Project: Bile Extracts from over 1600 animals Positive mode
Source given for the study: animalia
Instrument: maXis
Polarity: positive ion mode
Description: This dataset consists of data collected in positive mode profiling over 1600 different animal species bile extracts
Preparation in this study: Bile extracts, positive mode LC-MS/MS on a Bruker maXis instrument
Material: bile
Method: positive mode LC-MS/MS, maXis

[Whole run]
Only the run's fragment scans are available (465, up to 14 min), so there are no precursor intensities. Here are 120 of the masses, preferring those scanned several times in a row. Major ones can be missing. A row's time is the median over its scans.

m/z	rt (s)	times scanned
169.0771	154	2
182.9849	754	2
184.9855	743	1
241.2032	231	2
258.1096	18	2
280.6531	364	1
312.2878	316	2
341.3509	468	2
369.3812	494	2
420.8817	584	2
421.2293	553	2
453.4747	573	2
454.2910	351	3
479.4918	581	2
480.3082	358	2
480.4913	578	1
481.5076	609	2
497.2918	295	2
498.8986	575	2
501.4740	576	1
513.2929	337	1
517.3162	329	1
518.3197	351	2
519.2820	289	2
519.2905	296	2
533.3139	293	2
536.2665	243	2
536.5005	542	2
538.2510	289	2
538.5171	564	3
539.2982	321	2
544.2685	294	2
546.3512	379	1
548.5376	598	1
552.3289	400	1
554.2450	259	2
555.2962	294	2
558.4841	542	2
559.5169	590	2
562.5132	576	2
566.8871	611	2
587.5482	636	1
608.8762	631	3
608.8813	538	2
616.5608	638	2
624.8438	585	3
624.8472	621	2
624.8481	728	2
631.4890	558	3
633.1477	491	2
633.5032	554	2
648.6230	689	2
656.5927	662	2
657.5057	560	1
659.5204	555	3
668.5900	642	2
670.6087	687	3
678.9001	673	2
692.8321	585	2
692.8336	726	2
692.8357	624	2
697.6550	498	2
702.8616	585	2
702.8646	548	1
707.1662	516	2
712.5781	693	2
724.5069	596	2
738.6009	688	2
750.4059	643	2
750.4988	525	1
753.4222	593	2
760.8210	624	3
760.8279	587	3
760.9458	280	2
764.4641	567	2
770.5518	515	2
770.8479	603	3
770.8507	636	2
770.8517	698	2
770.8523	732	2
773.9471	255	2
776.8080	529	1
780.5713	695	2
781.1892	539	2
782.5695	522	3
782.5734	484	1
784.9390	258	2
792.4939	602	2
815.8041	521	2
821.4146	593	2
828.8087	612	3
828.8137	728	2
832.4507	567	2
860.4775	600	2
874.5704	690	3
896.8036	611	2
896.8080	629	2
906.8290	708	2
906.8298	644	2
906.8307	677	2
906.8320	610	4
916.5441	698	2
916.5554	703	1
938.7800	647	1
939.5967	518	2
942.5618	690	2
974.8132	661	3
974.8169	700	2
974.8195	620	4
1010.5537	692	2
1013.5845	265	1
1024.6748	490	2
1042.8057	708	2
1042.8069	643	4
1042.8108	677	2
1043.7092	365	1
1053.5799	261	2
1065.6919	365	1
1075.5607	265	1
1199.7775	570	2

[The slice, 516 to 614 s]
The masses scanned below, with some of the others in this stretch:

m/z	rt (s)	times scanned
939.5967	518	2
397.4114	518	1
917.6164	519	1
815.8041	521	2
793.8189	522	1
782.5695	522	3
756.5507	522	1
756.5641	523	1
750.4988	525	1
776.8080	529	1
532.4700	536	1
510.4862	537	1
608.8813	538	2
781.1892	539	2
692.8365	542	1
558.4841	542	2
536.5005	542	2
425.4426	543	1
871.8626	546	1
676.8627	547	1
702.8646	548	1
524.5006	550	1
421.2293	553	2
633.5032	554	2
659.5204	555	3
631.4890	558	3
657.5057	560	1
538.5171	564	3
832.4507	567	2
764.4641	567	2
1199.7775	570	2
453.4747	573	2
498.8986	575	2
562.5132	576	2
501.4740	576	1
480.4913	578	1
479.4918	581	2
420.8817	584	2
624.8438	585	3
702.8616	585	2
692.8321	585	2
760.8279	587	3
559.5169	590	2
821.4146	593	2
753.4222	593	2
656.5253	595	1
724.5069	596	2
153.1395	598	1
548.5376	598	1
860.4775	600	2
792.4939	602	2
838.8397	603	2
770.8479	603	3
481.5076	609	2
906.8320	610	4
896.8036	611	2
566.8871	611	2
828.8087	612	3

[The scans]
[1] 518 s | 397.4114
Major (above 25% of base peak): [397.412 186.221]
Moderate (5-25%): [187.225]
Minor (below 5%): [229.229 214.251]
[M+H]+ of C25H52N2O; a weak lead is 1,3-didodecylurea, CCCCCCCCCCCCNC(=O)NCCCCCCCCCCCC or something close to it. (p = 0.67). Class: Organic carbonic acids and derivatives.
Assigned peaks: m/z 186.221 C12H28N+; m/z 397.412 C25H53N2O+ (precursor)

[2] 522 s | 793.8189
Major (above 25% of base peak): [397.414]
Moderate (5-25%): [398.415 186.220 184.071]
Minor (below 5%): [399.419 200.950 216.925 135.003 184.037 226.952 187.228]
Comes out with scan 1, and together they fit one molecule, C25H52N2O, as [M+H]+ there and [2M+H]+ here. The ion is then C50H105N4O2+.
Assigned peaks: m/z 186.220 C12H28N+; m/z 397.414 C25H53N2O+

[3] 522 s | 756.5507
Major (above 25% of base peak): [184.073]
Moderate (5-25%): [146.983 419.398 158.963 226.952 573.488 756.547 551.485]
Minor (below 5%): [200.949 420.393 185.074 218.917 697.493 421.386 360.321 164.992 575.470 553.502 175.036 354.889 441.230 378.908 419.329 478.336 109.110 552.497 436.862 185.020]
Probably PC 34:3, C42H78NO8P, as [M+H]+. (p = 0.76).
Assigned peaks: m/z 146.983 C4H4O4P+; m/z 184.073 C5H15NO4P+; m/z 551.485 C31H68O5P+; m/z 573.488 C37H65O4+; m/z 756.547 C42H79NO8P+ (precursor)

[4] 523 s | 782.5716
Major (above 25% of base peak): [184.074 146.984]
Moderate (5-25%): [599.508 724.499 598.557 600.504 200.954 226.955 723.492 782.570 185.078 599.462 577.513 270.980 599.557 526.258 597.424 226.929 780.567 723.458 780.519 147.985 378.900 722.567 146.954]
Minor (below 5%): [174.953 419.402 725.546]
Probably PC 36:4, C44H80NO8P, as [M+H]+. This scan alone may not settle the call. (p = 0.83).
Assigned peaks: m/z 146.984 C4H4O4P+; m/z 597.424 C34H62O6P+; m/z 598.557 C40H72NO2+; m/z 599.508 C39H67O4+; m/z 723.492 C41H72O8P+ loss of C3H9N; m/z 725.546 C42H78O7P+ loss of C2H3NO; m/z 782.570 C44H81NO8P+ (precursor)

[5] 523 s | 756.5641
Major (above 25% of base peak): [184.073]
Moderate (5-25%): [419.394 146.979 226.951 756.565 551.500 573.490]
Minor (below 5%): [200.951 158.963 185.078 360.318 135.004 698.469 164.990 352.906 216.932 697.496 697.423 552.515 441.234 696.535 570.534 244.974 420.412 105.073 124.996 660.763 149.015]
Ion formula probably C41H79N3O7P+. (p = 0.59)

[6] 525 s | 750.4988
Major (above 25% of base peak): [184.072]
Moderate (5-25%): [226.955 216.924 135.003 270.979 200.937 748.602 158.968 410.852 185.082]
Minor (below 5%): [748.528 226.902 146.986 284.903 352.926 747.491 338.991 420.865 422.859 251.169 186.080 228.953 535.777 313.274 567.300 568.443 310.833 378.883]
A weak lead: PC 34:6, C42H72NO8P, [M+H]+. (p = 0.63).
Assigned peaks: m/z 146.986 C4H4O4P+; m/z 158.968 CH4O7P+; m/z 184.072 C5H15NO4P+; m/z 185.082 C9H13O4+

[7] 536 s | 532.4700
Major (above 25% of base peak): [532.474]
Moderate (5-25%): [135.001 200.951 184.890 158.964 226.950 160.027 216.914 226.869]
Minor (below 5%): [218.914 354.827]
Ion formula probably C34H62NO3+. This scan alone may not settle the call.

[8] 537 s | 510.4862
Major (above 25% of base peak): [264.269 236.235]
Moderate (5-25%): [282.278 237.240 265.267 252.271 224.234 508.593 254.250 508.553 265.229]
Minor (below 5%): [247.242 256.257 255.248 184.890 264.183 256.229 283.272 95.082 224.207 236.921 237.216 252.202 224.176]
Level 3: Cer 32:1;O2 | C32H63NO3 | [M+H]+.
Assigned peaks: m/z 236.235 C16H30N+; m/z 247.242 C18H31+; m/z 252.271 C17H34N+; m/z 254.250 C16H32NO+; m/z 264.269 C18H34N+; m/z 282.278 C18H36NO+

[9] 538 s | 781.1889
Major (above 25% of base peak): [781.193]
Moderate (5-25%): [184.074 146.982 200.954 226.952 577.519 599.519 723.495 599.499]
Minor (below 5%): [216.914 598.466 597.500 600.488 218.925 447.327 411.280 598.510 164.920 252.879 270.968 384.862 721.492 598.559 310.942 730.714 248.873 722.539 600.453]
Reads as siloxane background ion. This scan alone may not settle the call. (p = 0.93)

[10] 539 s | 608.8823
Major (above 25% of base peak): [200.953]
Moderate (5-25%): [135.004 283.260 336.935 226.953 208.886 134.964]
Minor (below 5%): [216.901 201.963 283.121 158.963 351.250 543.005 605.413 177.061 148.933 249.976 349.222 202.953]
Reads as inorganic or metal-containing ion. (p = 0.80)

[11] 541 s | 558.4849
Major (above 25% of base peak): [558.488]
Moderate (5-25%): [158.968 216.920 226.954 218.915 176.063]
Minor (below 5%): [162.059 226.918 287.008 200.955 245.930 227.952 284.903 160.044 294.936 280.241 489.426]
Ion formula probably C36H64NO3+. This scan alone may not settle the call.

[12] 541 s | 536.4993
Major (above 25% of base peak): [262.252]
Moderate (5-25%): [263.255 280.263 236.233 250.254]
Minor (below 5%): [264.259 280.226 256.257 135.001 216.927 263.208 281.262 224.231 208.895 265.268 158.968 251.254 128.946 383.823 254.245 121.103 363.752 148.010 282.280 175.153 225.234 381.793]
Ion formula probably C34H66NO3+. This ion alone may not settle the call. (p = 0.76).
Assigned peaks: m/z 250.254 C17H32N+; m/z 262.252 C18H32N+; m/z 280.226 C17H30NO2+; m/z 280.263 C18H34NO+

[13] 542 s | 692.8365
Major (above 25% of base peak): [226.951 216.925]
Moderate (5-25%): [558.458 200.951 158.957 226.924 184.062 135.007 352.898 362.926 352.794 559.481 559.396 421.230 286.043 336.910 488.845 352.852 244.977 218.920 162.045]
Reads as inorganic or metal-containing ion. This scan alone may not settle the call. (p = 0.70)

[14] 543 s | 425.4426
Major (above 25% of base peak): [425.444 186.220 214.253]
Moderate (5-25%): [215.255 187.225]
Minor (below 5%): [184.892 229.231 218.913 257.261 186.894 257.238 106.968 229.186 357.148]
[M+H]+ of C27H56N2O; probably 1-dodecyl-3-tetradecylurea, CCCCCCCCCCCCCCNC(=O)NCCCCCCCCCCCC or a near isomer. (p = 0.75). Class: Organic carbonic acids and derivatives.
Assigned peaks: m/z 186.220 C12H28N+; m/z 214.253 C14H32N+; m/z 425.444 C27H57N2O+ (precursor)

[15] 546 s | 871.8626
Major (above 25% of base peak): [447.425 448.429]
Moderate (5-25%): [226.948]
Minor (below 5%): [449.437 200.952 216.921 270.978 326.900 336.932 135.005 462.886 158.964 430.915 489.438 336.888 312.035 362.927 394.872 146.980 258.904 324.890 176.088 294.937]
Appears at about the same time as scan 14, and the two masses fit one molecule, C27H56N2O, as [M+H]+ there and [2M+Na]+ here. [2M+Na]+ of C27H56N2O; probably 1-dodecyl-3-tetradecylurea, CCCCCCCCCCCCCCNC(=O)NCCCCCCCCCCCC or a near isomer. (p = 0.70). Class: Organic carbonic acids and derivatives. This ion alone may not settle the call.
Assigned peaks: m/z 447.425 C27H56N2NaO+; m/z 449.437 C30H57O2+

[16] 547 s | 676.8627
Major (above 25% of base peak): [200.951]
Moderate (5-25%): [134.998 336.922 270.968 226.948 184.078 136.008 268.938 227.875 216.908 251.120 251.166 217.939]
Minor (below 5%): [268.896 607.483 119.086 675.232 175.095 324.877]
Reads as inorganic or metal-containing ion. This scan alone may not settle the call. (p = 0.78)

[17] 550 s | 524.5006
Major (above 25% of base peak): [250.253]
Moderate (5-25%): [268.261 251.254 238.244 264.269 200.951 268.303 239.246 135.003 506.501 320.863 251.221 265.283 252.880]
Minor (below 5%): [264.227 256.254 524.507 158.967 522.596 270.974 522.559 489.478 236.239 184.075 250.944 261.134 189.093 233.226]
Ion formula probably C33H66NO3+. This scan alone may not settle the call. (p = 0.82).
Assigned peaks: m/z 250.253 C17H32N+; m/z 264.269 C18H34N+; m/z 268.261 C17H34NO+; m/z 524.507 C33H66NO3+ (precursor)

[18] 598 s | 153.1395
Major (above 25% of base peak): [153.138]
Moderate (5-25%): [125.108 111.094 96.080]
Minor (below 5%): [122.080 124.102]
The ion is C9H17N2+. (p = 0.94). Class: Azepanes. This scan alone may not settle the call.
Assigned peaks: m/z 96.080 C6H10N+ loss of C3H7N; m/z 125.108 C7H13N2+ loss of C2H4; m/z 153.138 C9H17N2+ (precursor)

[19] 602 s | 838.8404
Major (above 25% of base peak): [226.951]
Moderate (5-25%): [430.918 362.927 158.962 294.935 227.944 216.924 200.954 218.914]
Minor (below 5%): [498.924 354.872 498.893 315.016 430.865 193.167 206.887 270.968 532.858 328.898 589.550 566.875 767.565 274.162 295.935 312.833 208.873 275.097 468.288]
Reads as salt cluster ion. (p = 0.89)

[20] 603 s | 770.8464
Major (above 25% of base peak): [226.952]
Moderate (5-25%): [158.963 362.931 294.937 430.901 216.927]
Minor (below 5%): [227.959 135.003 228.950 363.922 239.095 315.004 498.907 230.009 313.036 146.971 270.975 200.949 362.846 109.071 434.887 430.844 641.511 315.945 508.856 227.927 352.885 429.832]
Reads as salt cluster ion. (p = 0.90)

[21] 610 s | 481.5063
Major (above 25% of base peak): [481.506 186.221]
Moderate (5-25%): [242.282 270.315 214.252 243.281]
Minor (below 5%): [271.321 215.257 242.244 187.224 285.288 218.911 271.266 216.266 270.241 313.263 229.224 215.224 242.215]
Ion C31H65N2O+, likely [M+H]+ of C31H64N2O; structure open. (p = 0.87).
Assigned peaks: m/z 186.221 C12H28N+; m/z 214.252 C14H32N+; m/z 242.282 C16H36N+; m/z 243.281 C15H35N2+; m/z 270.315 C18H40N+; m/z 285.288 C17H37N2O+; m/z 481.506 C31H65N2O+ (precursor)
Possible structures for C31H64N2O [M+H]+ (probability): 1-dodecyl-3-octadecylurea, CCCCCCCCCCCCCCCCCCNC(=O)NCCCCCCCCCCCC 21%; CCCCCCCCCCCCCCCCNC(=O)NCCCCCCCCCCCCCC (in silico) 17%; none of these 62%

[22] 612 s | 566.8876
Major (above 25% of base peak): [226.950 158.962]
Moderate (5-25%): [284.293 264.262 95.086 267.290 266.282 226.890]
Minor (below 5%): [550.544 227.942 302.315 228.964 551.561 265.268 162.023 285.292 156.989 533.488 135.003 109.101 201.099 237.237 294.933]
Reads as salt cluster ion. (p = 0.53)

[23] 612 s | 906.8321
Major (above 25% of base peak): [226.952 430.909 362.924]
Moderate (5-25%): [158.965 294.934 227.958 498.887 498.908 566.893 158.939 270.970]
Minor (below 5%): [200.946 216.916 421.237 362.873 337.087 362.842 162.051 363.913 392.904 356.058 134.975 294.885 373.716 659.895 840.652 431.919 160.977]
Reads as salt cluster ion. This scan alone may not settle the call. (p = 0.79)

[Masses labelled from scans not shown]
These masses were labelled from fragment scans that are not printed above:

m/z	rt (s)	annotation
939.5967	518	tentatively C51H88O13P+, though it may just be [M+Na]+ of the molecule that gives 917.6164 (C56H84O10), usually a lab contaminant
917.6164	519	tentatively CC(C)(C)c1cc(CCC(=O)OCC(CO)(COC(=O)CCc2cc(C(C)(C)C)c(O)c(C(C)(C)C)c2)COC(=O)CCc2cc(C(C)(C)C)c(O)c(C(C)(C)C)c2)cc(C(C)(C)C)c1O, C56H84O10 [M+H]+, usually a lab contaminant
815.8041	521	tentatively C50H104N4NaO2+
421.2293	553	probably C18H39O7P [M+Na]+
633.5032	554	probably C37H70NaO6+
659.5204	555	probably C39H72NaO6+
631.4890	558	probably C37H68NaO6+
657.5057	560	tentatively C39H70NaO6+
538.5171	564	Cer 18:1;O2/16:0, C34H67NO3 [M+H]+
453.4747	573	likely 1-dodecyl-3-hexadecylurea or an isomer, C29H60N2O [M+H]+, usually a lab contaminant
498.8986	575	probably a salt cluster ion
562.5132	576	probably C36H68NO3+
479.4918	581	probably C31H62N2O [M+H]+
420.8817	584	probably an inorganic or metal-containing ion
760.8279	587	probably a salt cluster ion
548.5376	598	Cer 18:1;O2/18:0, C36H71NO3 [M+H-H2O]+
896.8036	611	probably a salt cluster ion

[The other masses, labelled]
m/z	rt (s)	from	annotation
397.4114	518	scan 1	tentatively 1,3-didodecylurea or an isomer, C25H52N2O [M+H]+, usually a lab contaminant
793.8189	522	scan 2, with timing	probably [2M+H]+ of the molecule that gives 397.4114 (tentatively 1,3-didodecylurea or an isomer), usually a lab contaminant
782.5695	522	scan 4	likely PC 36:4, C44H80NO8P [M+H]+
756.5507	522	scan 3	likely PC 34:3, C42H78NO8P [M+H]+
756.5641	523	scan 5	tentatively C41H79N3O7P+
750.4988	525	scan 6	tentatively PC 34:6, C42H72NO8P [M+H]+
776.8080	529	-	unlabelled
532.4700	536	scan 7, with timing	tentatively C34H62NO3+, though it may just be [M+Na]+ of the molecule that gives 510.4862 (Cer 32:1;O2)
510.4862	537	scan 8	Cer 32:1;O2, C32H63NO3 [M+H]+
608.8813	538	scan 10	probably an inorganic or metal-containing ion
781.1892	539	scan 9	probably a siloxane background ion
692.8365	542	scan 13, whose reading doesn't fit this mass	unlabelled
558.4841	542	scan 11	tentatively C36H64NO3+
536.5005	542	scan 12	tentatively C34H66NO3+
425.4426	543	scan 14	likely 1-dodecyl-3-tetradecylurea or an isomer, C27H56N2O [M+H]+, usually a lab contaminant
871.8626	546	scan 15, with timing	probably [2M+Na]+ of the molecule that gives 425.4426 (likely 1-dodecyl-3-tetradecylurea or an isomer), usually a lab contaminant
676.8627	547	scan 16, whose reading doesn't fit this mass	unlabelled
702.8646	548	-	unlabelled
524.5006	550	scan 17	tentatively C33H66NO3+
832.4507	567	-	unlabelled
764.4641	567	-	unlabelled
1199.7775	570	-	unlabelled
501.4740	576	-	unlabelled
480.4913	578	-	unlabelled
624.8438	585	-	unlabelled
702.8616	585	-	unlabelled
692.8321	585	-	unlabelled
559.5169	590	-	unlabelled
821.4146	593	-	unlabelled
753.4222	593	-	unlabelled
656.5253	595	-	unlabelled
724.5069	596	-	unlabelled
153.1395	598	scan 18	probably C9H17N2+
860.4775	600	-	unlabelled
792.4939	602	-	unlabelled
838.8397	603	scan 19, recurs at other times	probably a salt cluster ion (perhaps background, or a peak's tail)
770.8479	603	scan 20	probably a salt cluster ion
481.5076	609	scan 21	probably C31H64N2O [M+H]+
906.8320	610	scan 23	probably a salt cluster ion
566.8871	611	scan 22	probably a salt cluster ion
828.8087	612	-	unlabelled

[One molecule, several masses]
- At 518 s, 2 masses probably come from one molecule, tentatively 1,3-didodecylurea or an isomer (C25H52N2O), usually a lab contaminant: 397.4114 [M+H]+ and 793.8189 [2M+H]+.
- At 543 s, 2 masses probably come from one molecule, likely 1-dodecyl-3-tetradecylurea or an isomer (C27H56N2O), usually a lab contaminant: 425.4426 [M+H]+ and 871.8626 [2M+Na]+.